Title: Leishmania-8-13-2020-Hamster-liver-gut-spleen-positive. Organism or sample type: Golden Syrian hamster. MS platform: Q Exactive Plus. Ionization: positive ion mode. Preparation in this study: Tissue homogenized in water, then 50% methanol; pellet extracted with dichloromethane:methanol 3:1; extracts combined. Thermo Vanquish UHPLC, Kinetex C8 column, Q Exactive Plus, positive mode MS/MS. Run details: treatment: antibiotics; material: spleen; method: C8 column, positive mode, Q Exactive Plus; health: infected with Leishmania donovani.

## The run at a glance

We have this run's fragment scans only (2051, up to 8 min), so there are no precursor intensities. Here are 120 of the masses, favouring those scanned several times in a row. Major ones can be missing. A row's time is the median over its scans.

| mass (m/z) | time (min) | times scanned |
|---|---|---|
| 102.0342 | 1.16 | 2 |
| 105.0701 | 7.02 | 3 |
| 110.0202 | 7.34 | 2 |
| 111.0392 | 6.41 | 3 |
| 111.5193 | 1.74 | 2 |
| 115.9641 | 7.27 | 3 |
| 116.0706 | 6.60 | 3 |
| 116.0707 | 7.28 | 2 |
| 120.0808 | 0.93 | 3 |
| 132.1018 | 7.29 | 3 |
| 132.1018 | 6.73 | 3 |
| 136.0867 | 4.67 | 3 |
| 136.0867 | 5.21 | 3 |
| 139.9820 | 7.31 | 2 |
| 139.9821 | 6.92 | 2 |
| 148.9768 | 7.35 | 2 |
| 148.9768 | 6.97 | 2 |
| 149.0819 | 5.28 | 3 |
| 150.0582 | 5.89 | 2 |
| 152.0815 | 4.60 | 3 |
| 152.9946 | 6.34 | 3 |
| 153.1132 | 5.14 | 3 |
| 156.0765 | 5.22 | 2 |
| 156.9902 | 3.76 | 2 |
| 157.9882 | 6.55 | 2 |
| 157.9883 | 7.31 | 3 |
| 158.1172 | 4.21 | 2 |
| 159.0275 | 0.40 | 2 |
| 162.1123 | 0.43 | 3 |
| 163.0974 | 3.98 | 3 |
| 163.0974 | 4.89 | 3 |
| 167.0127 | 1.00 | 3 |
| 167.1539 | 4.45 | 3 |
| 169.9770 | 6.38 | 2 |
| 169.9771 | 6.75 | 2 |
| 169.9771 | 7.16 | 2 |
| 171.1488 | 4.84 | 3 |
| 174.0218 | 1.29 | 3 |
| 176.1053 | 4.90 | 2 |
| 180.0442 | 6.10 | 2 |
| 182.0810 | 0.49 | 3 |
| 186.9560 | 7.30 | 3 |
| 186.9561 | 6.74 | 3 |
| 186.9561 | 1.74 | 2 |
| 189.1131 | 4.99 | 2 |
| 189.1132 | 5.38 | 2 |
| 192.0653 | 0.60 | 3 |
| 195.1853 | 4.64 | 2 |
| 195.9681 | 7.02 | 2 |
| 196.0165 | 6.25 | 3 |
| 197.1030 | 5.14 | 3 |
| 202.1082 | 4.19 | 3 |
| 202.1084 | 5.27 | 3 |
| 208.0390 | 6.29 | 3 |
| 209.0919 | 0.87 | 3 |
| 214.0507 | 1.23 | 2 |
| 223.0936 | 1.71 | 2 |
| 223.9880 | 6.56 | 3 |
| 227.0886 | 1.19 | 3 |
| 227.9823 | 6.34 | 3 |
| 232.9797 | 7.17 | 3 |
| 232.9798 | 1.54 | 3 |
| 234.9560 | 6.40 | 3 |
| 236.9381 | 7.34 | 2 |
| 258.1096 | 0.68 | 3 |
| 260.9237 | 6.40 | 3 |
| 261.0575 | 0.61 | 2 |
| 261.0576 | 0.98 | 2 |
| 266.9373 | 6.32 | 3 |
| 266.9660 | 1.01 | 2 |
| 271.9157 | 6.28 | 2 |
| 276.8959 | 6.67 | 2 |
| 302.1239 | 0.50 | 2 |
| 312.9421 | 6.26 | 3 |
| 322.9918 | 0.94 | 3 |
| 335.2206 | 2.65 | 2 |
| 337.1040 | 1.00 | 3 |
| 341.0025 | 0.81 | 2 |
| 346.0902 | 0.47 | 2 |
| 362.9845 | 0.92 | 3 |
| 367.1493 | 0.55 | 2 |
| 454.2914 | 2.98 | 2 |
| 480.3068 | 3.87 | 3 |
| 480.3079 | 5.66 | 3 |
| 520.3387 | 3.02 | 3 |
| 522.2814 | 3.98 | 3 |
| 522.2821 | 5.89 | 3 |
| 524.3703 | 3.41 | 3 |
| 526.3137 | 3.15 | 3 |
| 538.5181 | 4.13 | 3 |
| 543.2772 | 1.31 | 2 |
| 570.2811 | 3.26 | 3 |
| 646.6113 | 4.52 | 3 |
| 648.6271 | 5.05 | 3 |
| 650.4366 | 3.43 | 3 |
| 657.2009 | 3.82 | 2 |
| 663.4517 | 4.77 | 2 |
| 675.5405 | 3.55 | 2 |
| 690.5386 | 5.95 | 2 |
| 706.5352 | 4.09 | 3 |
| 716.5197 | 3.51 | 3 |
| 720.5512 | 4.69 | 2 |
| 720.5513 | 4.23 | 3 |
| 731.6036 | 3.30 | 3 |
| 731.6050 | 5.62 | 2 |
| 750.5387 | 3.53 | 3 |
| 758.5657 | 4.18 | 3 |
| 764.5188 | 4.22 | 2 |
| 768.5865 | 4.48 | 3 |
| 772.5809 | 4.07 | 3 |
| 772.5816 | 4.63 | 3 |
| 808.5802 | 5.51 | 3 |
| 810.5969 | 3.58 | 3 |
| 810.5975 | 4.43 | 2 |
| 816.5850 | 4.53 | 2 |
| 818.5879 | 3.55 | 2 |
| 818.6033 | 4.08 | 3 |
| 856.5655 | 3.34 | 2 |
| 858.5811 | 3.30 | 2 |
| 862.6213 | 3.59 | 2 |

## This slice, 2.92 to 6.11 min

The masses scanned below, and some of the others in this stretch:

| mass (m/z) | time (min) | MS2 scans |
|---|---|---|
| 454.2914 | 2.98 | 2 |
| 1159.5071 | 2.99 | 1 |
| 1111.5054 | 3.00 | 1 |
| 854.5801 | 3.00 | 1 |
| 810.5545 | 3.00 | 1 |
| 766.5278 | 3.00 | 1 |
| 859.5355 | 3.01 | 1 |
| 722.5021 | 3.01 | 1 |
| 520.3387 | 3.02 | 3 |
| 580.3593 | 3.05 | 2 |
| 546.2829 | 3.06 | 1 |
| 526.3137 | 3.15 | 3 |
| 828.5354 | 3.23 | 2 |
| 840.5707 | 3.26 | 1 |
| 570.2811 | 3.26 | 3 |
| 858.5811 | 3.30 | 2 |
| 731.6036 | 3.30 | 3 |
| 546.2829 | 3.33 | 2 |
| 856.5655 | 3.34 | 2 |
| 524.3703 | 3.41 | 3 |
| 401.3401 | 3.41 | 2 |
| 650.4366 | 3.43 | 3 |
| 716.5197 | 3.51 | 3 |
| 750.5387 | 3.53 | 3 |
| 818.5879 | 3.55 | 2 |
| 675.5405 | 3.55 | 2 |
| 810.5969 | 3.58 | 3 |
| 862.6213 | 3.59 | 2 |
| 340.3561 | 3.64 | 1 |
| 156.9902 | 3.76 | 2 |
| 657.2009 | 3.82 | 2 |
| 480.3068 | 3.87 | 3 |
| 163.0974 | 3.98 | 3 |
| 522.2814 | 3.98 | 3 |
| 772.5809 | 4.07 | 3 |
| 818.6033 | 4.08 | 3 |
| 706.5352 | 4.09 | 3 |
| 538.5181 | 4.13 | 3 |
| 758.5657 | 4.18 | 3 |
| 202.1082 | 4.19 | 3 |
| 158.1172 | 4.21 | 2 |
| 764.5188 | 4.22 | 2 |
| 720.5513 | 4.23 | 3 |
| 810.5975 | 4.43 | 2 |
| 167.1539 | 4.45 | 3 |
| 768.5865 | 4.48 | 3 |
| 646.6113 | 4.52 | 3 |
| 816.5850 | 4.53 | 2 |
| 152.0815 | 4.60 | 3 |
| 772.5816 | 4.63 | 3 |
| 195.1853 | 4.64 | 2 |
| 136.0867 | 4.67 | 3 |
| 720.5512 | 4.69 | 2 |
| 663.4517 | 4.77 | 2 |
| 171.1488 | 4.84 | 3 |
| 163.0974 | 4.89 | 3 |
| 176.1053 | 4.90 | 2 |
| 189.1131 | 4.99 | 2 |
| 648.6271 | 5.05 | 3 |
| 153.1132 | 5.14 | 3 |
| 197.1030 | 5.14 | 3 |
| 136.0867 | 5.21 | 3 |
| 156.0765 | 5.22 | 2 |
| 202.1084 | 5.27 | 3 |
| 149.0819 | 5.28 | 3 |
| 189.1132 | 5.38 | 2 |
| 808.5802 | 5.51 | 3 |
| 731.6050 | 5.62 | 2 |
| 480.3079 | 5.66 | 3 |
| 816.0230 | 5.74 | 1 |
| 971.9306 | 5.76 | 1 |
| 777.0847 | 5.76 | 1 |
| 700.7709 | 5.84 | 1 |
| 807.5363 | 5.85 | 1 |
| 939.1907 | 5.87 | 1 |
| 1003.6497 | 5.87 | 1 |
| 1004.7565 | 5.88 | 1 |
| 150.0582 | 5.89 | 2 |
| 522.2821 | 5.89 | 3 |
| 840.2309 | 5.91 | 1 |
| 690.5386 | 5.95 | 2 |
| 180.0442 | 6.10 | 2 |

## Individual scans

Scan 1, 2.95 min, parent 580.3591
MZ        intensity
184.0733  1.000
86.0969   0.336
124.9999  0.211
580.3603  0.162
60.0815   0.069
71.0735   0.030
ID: C28H55NO9P+; most likely C28H54NO9P as [M+H]+. No structure assigned. Likely class: Glycerophospholipids.
Assigned peaks: 580.3603: C28H55NO9P+ precursor; 184.0733: C5H15NO4P+; 124.9999: C2H6O4P+; 86.0969: C5H12N+; 60.0815: C3H10N+

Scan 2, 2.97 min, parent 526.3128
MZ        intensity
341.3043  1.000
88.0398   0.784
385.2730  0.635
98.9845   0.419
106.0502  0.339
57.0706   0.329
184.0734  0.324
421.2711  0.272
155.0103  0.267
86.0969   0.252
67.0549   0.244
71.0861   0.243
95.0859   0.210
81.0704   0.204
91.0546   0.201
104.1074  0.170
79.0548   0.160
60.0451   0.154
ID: A weak lead: LPS 18:0, C24H48NO9P, [M+H]+.
Assigned peaks: 421.2711: C21H42O6P+ loss of C3H7NO3; 385.2730: C18H42O6P+ loss of C6H7NO3; 341.3043: C21H41O3+ loss of C3H8NO6P; 184.0734: C5H15NO4P+; 155.0103: C3H8O5P+; 106.0502: C3H8NO3+; 104.1074: C5H14NO+; 98.9845: H4O4P+; 95.0859: C7H11+; 91.0546: C7H7+; 88.0398: C3H6NO2+; 86.0969: C5H12N+; 81.0704: C6H9+; 79.0548: C6H7+; 71.0861: C5H11+; 67.0549: C5H7+; 60.0451: C2H6NO+; 57.0706: C4H9+

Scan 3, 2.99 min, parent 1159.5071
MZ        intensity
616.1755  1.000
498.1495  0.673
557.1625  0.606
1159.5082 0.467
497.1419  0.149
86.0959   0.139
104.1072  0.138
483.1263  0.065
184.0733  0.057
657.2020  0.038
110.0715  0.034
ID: Low-mass fragments fit 104.1072 C5H14NO+, 86.0959 C5H12N+.

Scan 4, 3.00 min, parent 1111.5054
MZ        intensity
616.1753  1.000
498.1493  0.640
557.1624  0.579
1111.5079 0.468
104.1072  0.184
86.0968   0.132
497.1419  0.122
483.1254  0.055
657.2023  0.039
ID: Low-mass fragments fit 104.1072 C5H14NO+, 86.0968 C5H12N+. Possible markers: 104.1072 (choline).

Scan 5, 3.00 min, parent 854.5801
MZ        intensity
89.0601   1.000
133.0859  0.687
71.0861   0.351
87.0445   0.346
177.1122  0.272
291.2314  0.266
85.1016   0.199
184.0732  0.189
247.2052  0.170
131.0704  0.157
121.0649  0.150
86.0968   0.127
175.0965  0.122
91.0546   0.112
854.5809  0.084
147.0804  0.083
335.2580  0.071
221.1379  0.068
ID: Tentatively CCCCCCCCCc1ccc(OCCOCCOCCOCCOCCOCCOCCOCCOCCOCCOCCOCCOCCOCCO)cc1 or a related isomer (C43H80O15, [M+NH4]+).
Ranked candidates for C43H80O15 [M+NH4]+: 33% CCCCCCCCCc1ccc(OCCOCCOCCOCCOCCOCCOCCOCCOCCOCCOCCOCCOCCOCCO)cc1; 6% CCC(C)CCC(CC)c1ccc(OCCOCCOCCOCCOCCOCCOCCOCCOCCOCCOCCOCCOCCOCCO)cc1; 4% CCCCCCC(C)(C)c1ccc(OCCOCCOCCOCCOCCOCCOCCOCCOCCOCCOCCOCCOCCOCCO)cc1; 57% none of these
Assigned peaks: 854.5809: C43H84NO15+ precursor; 335.2580: C21H35O3+; 291.2314: C19H31O2+; 247.2052: C17H27O+; 221.1379: C10H21O5+; 177.1122: C8H17O4+; 175.0965: C8H15O4+; 147.0804: C10H11O+; 133.0859: C6H13O3+; 131.0704: C6H11O3+; 121.0649: C8H9O+; 91.0546: C7H7+; 89.0601: C4H9O2+; 87.0445: C4H7O2+; 85.1016: C6H13+; 71.0861: C5H11+

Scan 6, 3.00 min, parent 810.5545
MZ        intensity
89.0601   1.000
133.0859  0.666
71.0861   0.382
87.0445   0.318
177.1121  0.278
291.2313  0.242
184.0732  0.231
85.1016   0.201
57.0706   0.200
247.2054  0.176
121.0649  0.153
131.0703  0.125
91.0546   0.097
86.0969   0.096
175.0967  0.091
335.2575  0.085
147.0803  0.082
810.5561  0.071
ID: Likely CCCCCCCCCc1ccc(OCCOCCOCCOCCOCCOCCOCCOCCOCCOCCOCCOCCOCCO)cc1 (C41H76O14, [M+NH4]+).
Ranked candidates for C41H76O14 [M+NH4]+: 78% CCCCCCCCCc1ccc(OCCOCCOCCOCCOCCOCCOCCOCCOCCOCCOCCOCCOCCO)cc1; 22% none of these
Assigned peaks: 810.5561: C41H80NO14+ precursor; 335.2575: C21H35O3+; 291.2313: C19H31O2+; 247.2054: C17H27O+; 177.1121: C8H17O4+; 175.0967: C8H15O4+; 147.0803: C10H11O+; 133.0859: C6H13O3+; 131.0703: C6H11O3+; 121.0649: C8H9O+; 91.0546: C7H7+ benzyl/tropylium; 89.0601: C4H9O2+; 87.0445: C4H7O2+; 85.1016: C6H13+; 71.0861: C5H11+; 57.0706: C4H9+

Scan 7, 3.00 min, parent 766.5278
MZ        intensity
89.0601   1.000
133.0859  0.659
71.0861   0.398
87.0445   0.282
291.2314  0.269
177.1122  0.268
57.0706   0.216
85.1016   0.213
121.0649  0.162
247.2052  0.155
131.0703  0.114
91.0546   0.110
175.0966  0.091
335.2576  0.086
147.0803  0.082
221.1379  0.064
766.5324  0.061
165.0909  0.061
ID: Tentatively CCCCCCCCCc1ccc(OCCOCCOCCOCCOCCOCCOCCOCCOCCOCCOCCOCCO)cc1 or a related isomer (C39H72O13, [M+NH4]+).
Ranked candidates for C39H72O13 [M+NH4]+: 33% CCCCCCCCCc1ccc(OCCOCCOCCOCCOCCOCCOCCOCCOCCOCCOCCOCCO)cc1; 4% CCCCCCC(C)(C)c1ccc(OCCOCCOCCOCCOCCOCCOCCOCCOCCOCCOCCOCCO)cc1; 63% none of these
Assigned peaks: 766.5324: C39H76NO13+ precursor; 335.2576: C21H35O3+; 291.2314: C19H31O2+; 247.2052: C17H27O+; 221.1379: C10H21O5+; 177.1122: C8H17O4+; 175.0966: C8H15O4+; 165.0909: C10H13O2+; 147.0803: C10H11O+; 133.0859: C6H13O3+; 131.0703: C6H11O3+; 121.0649: C8H9O+; 91.0546: C7H7+; 89.0601: C4H9O2+; 87.0445: C4H7O2+; 85.1016: C6H13+; 71.0861: C5H11+; 57.0706: C4H9+

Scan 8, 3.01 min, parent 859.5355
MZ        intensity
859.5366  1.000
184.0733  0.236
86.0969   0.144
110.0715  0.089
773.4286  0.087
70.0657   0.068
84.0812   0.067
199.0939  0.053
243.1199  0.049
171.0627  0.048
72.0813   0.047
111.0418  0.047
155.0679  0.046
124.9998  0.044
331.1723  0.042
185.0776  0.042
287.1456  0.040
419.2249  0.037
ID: Comes out with scan 5, and together they fit one molecule, C43H80O15, as [M+NH4]+ there and [M+Na]+ here. From this scan alone: Low-mass fragments fit 86.0969 C5H12N+, 84.0812 C5H10N+, 72.0813 C4H10N+, 70.0657 C4H8N+. Possible markers: 84.0812 (lysine or pipecolate immonium), 70.0657 (proline immonium).

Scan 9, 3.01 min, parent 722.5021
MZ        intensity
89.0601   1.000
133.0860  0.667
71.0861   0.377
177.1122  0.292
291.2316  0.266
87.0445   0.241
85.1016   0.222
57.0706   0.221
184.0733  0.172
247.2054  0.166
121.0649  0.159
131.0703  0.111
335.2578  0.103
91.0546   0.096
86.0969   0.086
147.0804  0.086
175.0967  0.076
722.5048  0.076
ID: Tentatively CCCCCCCCCc1ccc(OCCOCCOCCOCCOCCOCCOCCOCCOCCOCCOCCO)cc1 or a related isomer (C37H68O12, [M+NH4]+). Likely class: Phenol ethers.
Ranked candidates for C37H68O12 [M+NH4]+: 37% CCCCCCCCCc1ccc(OCCOCCOCCOCCOCCOCCOCCOCCOCCOCCOCCO)cc1; 11% CCCCCCC(C)(C)c1ccc(OCCOCCOCCOCCOCCOCCOCCOCCOCCOCCOCCO)cc1; 6% CCC(C)CCC(CC)c1ccc(OCCOCCOCCOCCOCCOCCOCCOCCOCCOCCOCCO)cc1; 46% none of these
Assigned peaks: 722.5048: C37H72NO12+ precursor; 335.2578: C21H35O3+; 291.2316: C19H31O2+; 247.2054: C17H27O+; 177.1122: C8H17O4+; 175.0967: C8H15O4+; 147.0804: C10H11O+; 133.0860: C6H13O3+; 131.0703: C6H11O3+; 121.0649: C8H9O+; 91.0546: C7H7+; 89.0601: C4H9O2+; 87.0445: C4H7O2+; 85.1016: C6H13+; 71.0861: C5H11+; 57.0706: C4H9+

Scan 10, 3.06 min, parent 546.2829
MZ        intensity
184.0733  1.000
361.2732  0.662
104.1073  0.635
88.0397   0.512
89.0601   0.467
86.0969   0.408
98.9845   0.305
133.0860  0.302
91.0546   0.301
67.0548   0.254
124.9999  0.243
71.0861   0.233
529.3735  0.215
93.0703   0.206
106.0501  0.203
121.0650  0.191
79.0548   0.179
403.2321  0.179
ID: A weak lead: LPS 20:4, C26H44NO9P, [M+H]+. This scan alone may not settle the call.
Assigned peaks: 361.2732: C23H37O3+ loss of C3H8NO6P; 184.0733: C5H15NO4P+; 133.0860: C6H13O3+; 124.9999: C2H6O4P+; 121.0650: C8H9O+; 106.0501: C3H8NO3+; 104.1073: C5H14NO+; 98.9845: H4O4P+; 93.0703: C7H9+; 91.0546: C7H7+; 89.0601: C4H9O2+; 88.0397: C3H6NO2+; 86.0969: C5H12N+; 79.0548: C6H7+; 71.0861: C5H11+; 67.0548: C5H7+

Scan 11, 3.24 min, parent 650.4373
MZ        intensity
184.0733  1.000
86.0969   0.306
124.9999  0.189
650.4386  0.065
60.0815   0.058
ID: Likely the lipid PC 25:1;O (C33H65NO9P, [M]+).
Assigned peaks: 650.4386: C33H65NO9P+ precursor; 184.0733: C5H15NO4P+; 124.9999: C2H6O4P+; 86.0969: C5H12N+; 60.0815: C3H10N+

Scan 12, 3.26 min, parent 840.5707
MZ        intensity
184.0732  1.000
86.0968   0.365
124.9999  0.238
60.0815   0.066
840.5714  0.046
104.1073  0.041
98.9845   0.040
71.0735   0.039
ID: Ion formula probably C44H84NNaO10P+. This ion alone may not settle the call.
Assigned peaks: 840.5714: C44H84NNaO10P+ precursor; 104.1073: C5H14NO+; 86.0968: C5H12N+; 60.0815: C3H10N+

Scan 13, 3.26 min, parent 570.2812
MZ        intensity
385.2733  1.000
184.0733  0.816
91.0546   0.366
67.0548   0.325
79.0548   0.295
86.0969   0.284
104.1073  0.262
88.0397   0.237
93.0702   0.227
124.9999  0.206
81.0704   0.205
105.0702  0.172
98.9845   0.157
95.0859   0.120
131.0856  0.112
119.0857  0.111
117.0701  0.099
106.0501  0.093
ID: Ion formula C28H45NO9P+; adduct and structure open. Likely class: Glycerophospholipids. This scan alone may not settle the call.
Assigned peaks: 184.0733: C5H15NO4P+; 131.0856: C10H11+; 124.9999: C2H6O4P+; 119.0857: C9H11+; 117.0701: C9H9+; 106.0501: C3H8NO3+; 105.0702: C8H9+; 104.1073: C5H14NO+; 98.9845: H4O4P+; 95.0859: C7H11+; 93.0702: C7H9+; 91.0546: C7H7+; 88.0397: C3H6NO2+; 86.0969: C5H12N+; 81.0704: C6H9+; 79.0548: C6H7+; 67.0548: C5H7+

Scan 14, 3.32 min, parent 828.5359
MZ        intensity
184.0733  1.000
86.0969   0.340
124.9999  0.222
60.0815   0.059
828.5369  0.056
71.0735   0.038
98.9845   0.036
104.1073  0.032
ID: Ion formula probably C44H79NO11P+. Likely class: Glycerophospholipids.
Assigned peaks: 828.5369: C44H79NO11P+ precursor; 184.0733: C5H15NO4P+; 124.9999: C2H6O4P+; 86.0969: C5H12N+; 60.0815: C3H10N+

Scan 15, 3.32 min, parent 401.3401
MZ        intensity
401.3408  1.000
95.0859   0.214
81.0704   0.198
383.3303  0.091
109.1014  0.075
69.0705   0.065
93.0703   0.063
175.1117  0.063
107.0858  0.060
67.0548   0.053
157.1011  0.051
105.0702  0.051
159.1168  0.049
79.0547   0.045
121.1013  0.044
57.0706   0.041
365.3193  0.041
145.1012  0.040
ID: Tentatively 7-Oxocholesterol, CC(C)CCCC(C)C1CCC2C3C(=O)C=C4CC(O)CCC4(C)C3CCC12C or a related isomer (C27H44O2, [M+H]+). Likely class: Steroids and steroid derivatives.
Assigned peaks: 401.3408: C27H45O2+ precursor; 383.3303: C27H43O+ loss of H2O; 365.3193: C27H41+ loss of 2 H2O; 175.1117: C12H15O+; 159.1168: C12H15+; 157.1011: C12H13+; 145.1012: C11H13+; 121.1013: C9H13+; 109.1014: C8H13+; 107.0858: C8H11+; 105.0702: C8H9+; 95.0859: C7H11+; 93.0703: C7H9+; 81.0704: C6H9+; 79.0547: C6H7+; 69.0705: C5H9+; 67.0548: C5H7+; 57.0706: C4H9+

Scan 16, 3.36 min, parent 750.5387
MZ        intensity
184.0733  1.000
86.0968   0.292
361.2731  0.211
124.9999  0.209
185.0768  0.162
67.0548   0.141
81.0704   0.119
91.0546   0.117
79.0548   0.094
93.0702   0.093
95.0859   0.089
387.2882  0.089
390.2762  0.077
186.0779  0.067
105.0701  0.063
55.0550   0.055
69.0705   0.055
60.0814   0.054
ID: Ion formula C43H77NO7P+; adduct and structure open. This scan alone may not settle the call.
Assigned peaks: 390.2762: C20H41NO4P+; 387.2882: C25H39O3+; 361.2731: C23H37O3+; 184.0733: C5H15NO4P+; 124.9999: C2H6O4P+; 105.0701: C8H9+; 95.0859: C7H11+; 93.0702: C7H9+; 91.0546: C7H7+; 86.0968: C5H12N+; 81.0704: C6H9+; 79.0548: C6H7+; 69.0705: C5H9+; 67.0548: C5H7+; 60.0814: C3H10N+; 55.0550: C4H7+

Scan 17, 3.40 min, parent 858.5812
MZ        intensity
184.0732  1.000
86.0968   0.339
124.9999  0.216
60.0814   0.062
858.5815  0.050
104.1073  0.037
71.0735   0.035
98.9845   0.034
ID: Ion formula probably C46H85NO11P+. Likely class: Glycerophospholipids.
Assigned peaks: 858.5815: C46H85NO11P+ precursor; 184.0732: C5H15NO4P+; 124.9999: C2H6O4P+; 86.0968: C5H12N+; 60.0814: C3H10N+

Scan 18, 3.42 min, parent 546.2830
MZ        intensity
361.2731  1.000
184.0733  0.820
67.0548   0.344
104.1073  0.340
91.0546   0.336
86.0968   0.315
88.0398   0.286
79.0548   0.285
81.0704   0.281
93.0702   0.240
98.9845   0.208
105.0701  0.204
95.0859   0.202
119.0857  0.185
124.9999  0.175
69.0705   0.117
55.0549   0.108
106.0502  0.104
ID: Likely the lipid LPS 20:4 (C26H44NO9P, [M+H]+).
Assigned peaks: 361.2731: C23H37O3+ loss of C3H8NO6P; 184.0733: C5H15NO4P+; 124.9999: C2H6O4P+; 119.0857: C9H11+; 106.0502: C3H8NO3+; 105.0701: C8H9+; 104.1073: C5H14NO+; 98.9845: H4O4P+; 95.0859: C7H11+; 93.0702: C7H9+; 91.0546: C7H7+; 88.0398: C3H6NO2+; 86.0968: C5H12N+; 81.0704: C6H9+; 79.0548: C6H7+; 69.0705: C5H9+; 67.0548: C5H7+; 55.0549: C4H7+

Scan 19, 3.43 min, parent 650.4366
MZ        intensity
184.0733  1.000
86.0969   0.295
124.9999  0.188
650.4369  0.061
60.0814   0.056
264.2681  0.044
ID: Likely the lipid PC 25:1;O (C33H65NO9P, [M]+).
Assigned peaks: 650.4369: C33H65NO9P+ precursor; 264.2681: C18H34N+; 184.0733: C5H15NO4P+; 124.9999: C2H6O4P+; 86.0969: C5H12N+; 60.0814: C3H10N+

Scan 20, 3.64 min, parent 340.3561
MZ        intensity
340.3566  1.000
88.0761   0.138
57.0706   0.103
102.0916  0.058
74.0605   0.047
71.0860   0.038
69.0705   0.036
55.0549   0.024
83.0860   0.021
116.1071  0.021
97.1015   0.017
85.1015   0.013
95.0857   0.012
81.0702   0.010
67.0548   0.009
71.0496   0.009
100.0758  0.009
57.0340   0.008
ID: Tentatively Docosanamide, CCCCCCCCCCCCCCCCCCCCCC(N)=O or a related isomer (C22H45NO, [M+H]+). Likely class: Fatty Acyls.
Assigned peaks: 340.3566: C22H46NO+ precursor; 116.1071: C6H14NO+; 102.0916: C5H12NO+; 100.0758: C5H10NO+; 97.1015: C7H13+; 95.0857: C7H11+; 88.0761: C4H10NO+; 85.1015: C6H13+; 83.0860: C6H11+; 81.0702: C6H9+; 74.0605: C3H8NO+; 71.0860: C5H11+; 71.0496: C4H7O+; 69.0705: C5H9+; 67.0548: C5H7+; 57.0706: C4H9+; 57.0340: C3H5O+; 55.0549: C4H7+

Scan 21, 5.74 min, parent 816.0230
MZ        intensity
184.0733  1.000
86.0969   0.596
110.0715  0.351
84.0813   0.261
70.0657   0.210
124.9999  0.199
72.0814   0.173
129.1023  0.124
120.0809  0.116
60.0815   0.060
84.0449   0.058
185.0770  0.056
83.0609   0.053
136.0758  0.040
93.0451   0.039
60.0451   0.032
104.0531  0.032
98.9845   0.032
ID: Low-mass fragments fit 120.0809 C8H10N+, 86.0969 C5H12N+, 84.0813 C5H10N+, 84.0449 C4H6NO+, 83.0609 C4H7N2+, 72.0814 C4H10N+, 70.0657 C4H8N+, 60.0815 C3H10N+. Possible markers: 84.0813 (lysine or pipecolate immonium), 70.0657 (proline immonium).

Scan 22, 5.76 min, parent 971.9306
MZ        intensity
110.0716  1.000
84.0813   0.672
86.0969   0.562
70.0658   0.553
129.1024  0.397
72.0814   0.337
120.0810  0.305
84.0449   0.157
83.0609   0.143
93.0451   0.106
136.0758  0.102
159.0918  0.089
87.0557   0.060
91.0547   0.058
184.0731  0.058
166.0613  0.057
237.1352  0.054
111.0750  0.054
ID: Low-mass fragments fit 159.0918 C10H11N2+, 120.0810 C8H10N+, 93.0451 C5H5N2+, 91.0547 C7H7+, 87.0557 C3H7N2O+, 86.0969 C5H12N+, 84.0813 C5H10N+, 84.0449 C4H6NO+, 83.0609 C4H7N2+, 72.0814 C4H10N+, 70.0658 C4H8N+. Possible markers: 120.0810 (phenylalanine immonium), 84.0813 (lysine or pipecolate immonium), 84.0449 (glutamate or glutamine fragment).

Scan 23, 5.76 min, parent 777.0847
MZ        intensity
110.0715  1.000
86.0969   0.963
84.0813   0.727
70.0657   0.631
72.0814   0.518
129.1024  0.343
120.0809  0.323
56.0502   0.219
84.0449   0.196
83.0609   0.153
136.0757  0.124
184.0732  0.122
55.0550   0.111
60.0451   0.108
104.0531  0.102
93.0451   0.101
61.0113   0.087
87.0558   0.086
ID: Low-mass fragments fit 120.0809 C8H10N+, 93.0451 C5H5N2+, 87.0558 C3H7N2O+, 86.0969 C5H12N+, 84.0813 C5H10N+, 84.0449 C4H6NO+, 83.0609 C4H7N2+, 72.0814 C4H10N+, 70.0657 C4H8N+, 60.0451 C2H6NO+, 56.0502 C3H6N+, 55.0550 C4H7+. Possible markers: 120.0809 (phenylalanine immonium), 84.0813 (lysine or pipecolate immonium), 84.0449 (glutamate or glutamine fragment).

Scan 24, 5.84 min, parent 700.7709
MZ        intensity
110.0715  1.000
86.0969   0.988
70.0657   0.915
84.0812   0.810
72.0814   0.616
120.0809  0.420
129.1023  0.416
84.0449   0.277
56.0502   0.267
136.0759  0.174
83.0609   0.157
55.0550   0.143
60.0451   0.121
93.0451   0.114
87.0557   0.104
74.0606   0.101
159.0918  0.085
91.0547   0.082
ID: Low-mass fragments fit 159.0918 C10H11N2+, 120.0809 C8H10N+, 93.0451 C5H5N2+, 91.0547 C7H7+, 87.0557 C3H7N2O+, 86.0969 C5H12N+, 84.0812 C5H10N+, 84.0449 C4H6NO+, 83.0609 C4H7N2+, 74.0606 C3H8NO+, 72.0814 C4H10N+, 70.0657 C4H8N+, 60.0451 C2H6NO+, 56.0502 C3H6N+, 55.0550 C4H7+. Possible markers: 120.0809 (phenylalanine immonium), 84.0812 (lysine or pipecolate immonium), 84.0449 (glutamate or glutamine fragment).

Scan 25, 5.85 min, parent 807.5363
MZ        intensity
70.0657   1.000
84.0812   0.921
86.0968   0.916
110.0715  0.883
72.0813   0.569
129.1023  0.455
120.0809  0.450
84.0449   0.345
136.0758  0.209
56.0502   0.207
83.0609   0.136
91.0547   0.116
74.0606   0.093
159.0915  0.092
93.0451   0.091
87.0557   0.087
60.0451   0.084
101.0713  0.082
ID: Low-mass fragments fit 159.0915 C10H11N2+, 120.0809 C8H10N+, 101.0713 C4H9N2O+, 93.0451 C5H5N2+, 91.0547 C7H7+, 87.0557 C3H7N2O+, 86.0968 C5H12N+, 84.0812 C5H10N+, 84.0449 C4H6NO+, 83.0609 C4H7N2+, 74.0606 C3H8NO+, 72.0813 C4H10N+, 70.0657 C4H8N+, 60.0451 C2H6NO+, 56.0502 C3H6N+. Possible markers: 120.0809 (phenylalanine immonium), 84.0812 (lysine or pipecolate immonium), 84.0449 (glutamate or glutamine fragment).

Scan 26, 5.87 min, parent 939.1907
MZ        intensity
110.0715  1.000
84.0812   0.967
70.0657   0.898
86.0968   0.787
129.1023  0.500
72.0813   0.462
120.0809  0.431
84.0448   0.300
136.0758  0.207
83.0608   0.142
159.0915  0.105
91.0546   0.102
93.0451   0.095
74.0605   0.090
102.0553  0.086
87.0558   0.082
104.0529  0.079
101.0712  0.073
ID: Low-mass fragments fit 159.0915 C10H11N2+, 120.0809 C8H10N+, 102.0553 C4H8NO2+, 101.0712 C4H9N2O+, 93.0451 C5H5N2+, 91.0546 C7H7+, 87.0558 C3H7N2O+, 86.0968 C5H12N+, 84.0812 C5H10N+, 84.0448 C4H6NO+, 83.0608 C4H7N2+, 74.0605 C3H8NO+, 72.0813 C4H10N+, 70.0657 C4H8N+. Possible markers: 120.0809 (phenylalanine immonium), 84.0812 (lysine or pipecolate immonium), 84.0448 (glutamate or glutamine fragment).

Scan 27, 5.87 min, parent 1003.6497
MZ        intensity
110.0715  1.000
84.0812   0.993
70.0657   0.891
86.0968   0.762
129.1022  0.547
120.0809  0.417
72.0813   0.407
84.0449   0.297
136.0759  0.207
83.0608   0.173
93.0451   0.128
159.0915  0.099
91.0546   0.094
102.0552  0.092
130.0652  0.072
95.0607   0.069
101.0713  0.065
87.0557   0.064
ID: Low-mass fragments fit 159.0915 C10H11N2+, 130.0652 C9H8N+, 120.0809 C8H10N+, 102.0552 C4H8NO2+, 101.0713 C4H9N2O+, 95.0607 C5H7N2+, 93.0451 C5H5N2+, 91.0546 C7H7+, 87.0557 C3H7N2O+, 86.0968 C5H12N+, 84.0812 C5H10N+, 84.0449 C4H6NO+, 83.0608 C4H7N2+, 72.0813 C4H10N+, 70.0657 C4H8N+. Possible markers: 120.0809 (phenylalanine immonium), 84.0812 (lysine or pipecolate immonium), 84.0449 (glutamate or glutamine fragment).

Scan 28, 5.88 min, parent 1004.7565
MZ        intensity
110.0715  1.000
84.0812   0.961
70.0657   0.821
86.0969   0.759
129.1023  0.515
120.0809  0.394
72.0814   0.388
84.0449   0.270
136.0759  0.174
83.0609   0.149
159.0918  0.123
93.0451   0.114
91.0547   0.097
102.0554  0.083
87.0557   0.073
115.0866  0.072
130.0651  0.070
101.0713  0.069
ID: Low-mass fragments fit 159.0918 C10H11N2+, 130.0651 C9H8N+, 120.0809 C8H10N+, 115.0866 C5H11N2O+, 102.0554 C4H8NO2+, 101.0713 C4H9N2O+, 93.0451 C5H5N2+, 91.0547 C7H7+, 87.0557 C3H7N2O+, 86.0969 C5H12N+, 84.0812 C5H10N+, 84.0449 C4H6NO+, 83.0609 C4H7N2+, 72.0814 C4H10N+, 70.0657 C4H8N+. Possible markers: 120.0809 (phenylalanine immonium), 84.0812 (lysine or pipecolate immonium), 84.0449 (glutamate or glutamine fragment).

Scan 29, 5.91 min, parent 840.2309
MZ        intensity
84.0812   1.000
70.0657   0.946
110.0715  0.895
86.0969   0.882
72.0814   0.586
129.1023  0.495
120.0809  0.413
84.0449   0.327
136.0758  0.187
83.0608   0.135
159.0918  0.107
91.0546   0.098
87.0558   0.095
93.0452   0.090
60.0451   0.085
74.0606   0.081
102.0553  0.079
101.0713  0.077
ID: Low-mass fragments fit 159.0918 C10H11N2+, 120.0809 C8H10N+, 102.0553 C4H8NO2+, 101.0713 C4H9N2O+, 93.0452 C5H5N2+, 91.0546 C7H7+, 87.0558 C3H7N2O+, 86.0969 C5H12N+, 84.0812 C5H10N+, 84.0449 C4H6NO+, 83.0608 C4H7N2+, 74.0606 C3H8NO+, 72.0814 C4H10N+, 70.0657 C4H8N+, 60.0451 C2H6NO+. Possible markers: 120.0809 (phenylalanine immonium), 84.0812 (lysine or pipecolate immonium), 84.0449 (glutamate or glutamine fragment).

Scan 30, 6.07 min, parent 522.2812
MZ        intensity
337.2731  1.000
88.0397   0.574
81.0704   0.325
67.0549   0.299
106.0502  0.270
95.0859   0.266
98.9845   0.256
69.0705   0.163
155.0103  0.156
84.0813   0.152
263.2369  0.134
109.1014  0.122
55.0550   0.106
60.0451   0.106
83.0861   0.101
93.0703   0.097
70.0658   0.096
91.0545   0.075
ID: A weak lead: LPS 18:2, C24H44NO9P, [M+H]+.
Assigned peaks: 337.2731: C21H37O3+ loss of C3H8NO6P; 263.2369: C18H31O+; 155.0103: C3H8O5P+; 109.1014: C8H13+; 106.0502: C3H8NO3+; 98.9845: H4O4P+; 95.0859: C7H11+; 93.0703: C7H9+; 91.0545: C7H7+; 88.0397: C3H6NO2+; 84.0813: C5H10N+; 83.0861: C6H11+; 81.0704: C6H9+; 70.0658: C4H8N+; 69.0705: C5H9+; 67.0549: C5H7+; 60.0451: C2H6NO+; 55.0550: C4H7+

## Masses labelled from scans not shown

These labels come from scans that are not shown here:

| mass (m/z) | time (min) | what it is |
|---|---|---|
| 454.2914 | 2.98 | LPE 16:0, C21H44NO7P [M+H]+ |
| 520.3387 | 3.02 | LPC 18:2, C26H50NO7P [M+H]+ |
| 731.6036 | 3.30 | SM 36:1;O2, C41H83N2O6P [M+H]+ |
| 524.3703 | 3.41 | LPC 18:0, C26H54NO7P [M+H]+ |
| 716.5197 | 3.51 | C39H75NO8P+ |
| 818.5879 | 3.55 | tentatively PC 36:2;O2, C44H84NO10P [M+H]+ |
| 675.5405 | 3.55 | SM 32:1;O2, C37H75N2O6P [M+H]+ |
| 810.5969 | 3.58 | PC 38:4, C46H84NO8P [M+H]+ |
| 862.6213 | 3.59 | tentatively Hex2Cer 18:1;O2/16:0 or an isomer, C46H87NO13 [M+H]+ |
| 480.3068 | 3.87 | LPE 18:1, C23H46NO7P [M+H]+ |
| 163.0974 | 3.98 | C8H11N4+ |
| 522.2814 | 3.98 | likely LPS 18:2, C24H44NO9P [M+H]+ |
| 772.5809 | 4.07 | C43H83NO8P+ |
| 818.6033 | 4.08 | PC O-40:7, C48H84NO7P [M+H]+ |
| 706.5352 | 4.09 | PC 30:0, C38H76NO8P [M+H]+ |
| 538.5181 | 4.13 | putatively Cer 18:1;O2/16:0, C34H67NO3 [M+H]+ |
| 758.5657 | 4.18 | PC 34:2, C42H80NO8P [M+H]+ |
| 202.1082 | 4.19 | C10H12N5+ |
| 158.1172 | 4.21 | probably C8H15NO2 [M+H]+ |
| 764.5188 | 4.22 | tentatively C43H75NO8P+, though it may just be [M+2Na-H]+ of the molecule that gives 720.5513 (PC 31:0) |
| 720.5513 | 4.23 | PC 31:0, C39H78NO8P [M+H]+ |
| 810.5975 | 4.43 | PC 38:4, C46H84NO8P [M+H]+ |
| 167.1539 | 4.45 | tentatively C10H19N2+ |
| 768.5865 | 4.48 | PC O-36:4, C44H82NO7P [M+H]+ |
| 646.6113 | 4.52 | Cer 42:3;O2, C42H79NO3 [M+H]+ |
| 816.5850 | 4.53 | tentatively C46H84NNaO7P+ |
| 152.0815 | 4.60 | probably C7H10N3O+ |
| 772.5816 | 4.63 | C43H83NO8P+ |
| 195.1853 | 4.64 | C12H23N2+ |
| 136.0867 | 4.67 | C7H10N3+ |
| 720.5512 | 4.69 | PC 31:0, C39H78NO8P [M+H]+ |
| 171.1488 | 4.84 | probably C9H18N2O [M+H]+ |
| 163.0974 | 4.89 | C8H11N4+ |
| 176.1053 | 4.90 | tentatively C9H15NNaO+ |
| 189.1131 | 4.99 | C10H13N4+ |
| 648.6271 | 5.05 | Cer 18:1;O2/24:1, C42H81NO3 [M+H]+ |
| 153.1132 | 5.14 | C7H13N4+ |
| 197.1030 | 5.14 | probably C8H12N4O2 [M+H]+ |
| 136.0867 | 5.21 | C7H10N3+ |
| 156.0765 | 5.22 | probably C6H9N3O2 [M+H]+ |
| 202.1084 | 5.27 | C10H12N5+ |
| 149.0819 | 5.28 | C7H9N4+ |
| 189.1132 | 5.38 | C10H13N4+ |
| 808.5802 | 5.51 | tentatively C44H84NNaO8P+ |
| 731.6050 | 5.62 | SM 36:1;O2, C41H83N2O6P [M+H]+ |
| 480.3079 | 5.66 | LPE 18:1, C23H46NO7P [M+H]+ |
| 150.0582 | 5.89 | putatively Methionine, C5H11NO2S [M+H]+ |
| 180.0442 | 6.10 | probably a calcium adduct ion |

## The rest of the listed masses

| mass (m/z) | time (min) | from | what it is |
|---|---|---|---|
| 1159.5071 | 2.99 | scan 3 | not assigned |
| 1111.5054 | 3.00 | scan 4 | not assigned |
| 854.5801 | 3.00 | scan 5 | tentatively CCCCCCCCCc1ccc(OCCOCCOCCOCCOCCOCCOCCOCCOCCOCCOCCOCCOCCOCCO)cc1 or an isomer, C43H80O15 [M+NH4]+, usually a lab contaminant |
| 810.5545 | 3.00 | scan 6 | likely CCCCCCCCCc1ccc(OCCOCCOCCOCCOCCOCCOCCOCCOCCOCCOCCOCCOCCO)cc1, C41H76O14 [M+NH4]+, usually a lab contaminant |
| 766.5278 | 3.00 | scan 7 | tentatively CCCCCCCCCc1ccc(OCCOCCOCCOCCOCCOCCOCCOCCOCCOCCOCCOCCO)cc1 or an isomer, C39H72O13 [M+NH4]+, usually a lab contaminant |
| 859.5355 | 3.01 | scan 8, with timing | probably [M+Na]+ of the molecule that gives 854.5801 (C43H80O15), usually a lab contaminant |
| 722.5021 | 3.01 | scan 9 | tentatively CCCCCCCCCc1ccc(OCCOCCOCCOCCOCCOCCOCCOCCOCCOCCOCCO)cc1 or an isomer, C37H68O12 [M+NH4]+, usually a lab contaminant |
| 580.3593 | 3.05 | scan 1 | probably C28H54NO9P [M+H]+ |
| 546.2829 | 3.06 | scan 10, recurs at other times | tentatively LPS 20:4, C26H44NO9P [M+H]+ (perhaps background, or a peak's tail) |
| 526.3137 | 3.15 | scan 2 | tentatively LPS 18:0, C24H48NO9P [M+H]+ |
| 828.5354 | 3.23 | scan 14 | tentatively C44H79NO11P+ |
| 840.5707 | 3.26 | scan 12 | tentatively C44H84NNaO10P+ |
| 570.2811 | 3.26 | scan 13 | probably C28H45NO9P+ |
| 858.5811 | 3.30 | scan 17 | tentatively C46H85NO11P+ |
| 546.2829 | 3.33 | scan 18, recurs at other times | likely LPS 20:4, C26H44NO9P [M+H]+ (perhaps background, or a peak's tail) |
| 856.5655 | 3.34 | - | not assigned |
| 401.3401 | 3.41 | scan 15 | tentatively 7-Oxocholesterol or an isomer, C27H44O2 [M+H]+ |
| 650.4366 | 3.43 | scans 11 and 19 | likely PC 25:1;O, C33H65NO9P [M]+ |
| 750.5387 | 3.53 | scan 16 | probably C43H77NO7P+ |
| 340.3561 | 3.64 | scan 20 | tentatively Docosanamide or an isomer, C22H45NO [M+H]+, usually a lab contaminant |
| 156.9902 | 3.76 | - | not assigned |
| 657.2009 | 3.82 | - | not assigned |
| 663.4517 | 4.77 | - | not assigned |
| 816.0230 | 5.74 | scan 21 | not assigned |
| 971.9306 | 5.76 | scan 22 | not assigned |
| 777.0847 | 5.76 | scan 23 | not assigned |
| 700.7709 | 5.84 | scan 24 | not assigned |
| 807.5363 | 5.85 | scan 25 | not assigned |
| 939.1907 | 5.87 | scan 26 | not assigned |
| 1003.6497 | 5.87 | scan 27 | not assigned |
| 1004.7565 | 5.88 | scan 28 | not assigned |
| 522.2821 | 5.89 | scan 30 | tentatively LPS 18:2, C24H44NO9P [M+H]+ |
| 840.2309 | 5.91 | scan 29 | not assigned |
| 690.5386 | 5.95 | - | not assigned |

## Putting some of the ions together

- At 3.00 min, 2 masses probably come from one molecule, tentatively CCCCCCCCCc1ccc(OCCOCCOCCOCCOCCOCCOCCOCCOCCOCCOCCOCCOCCOCCO)cc1 or an isomer (C43H80O15), usually a lab contaminant: 854.5801 [M+NH4]+ and 859.5355 [M+Na]+.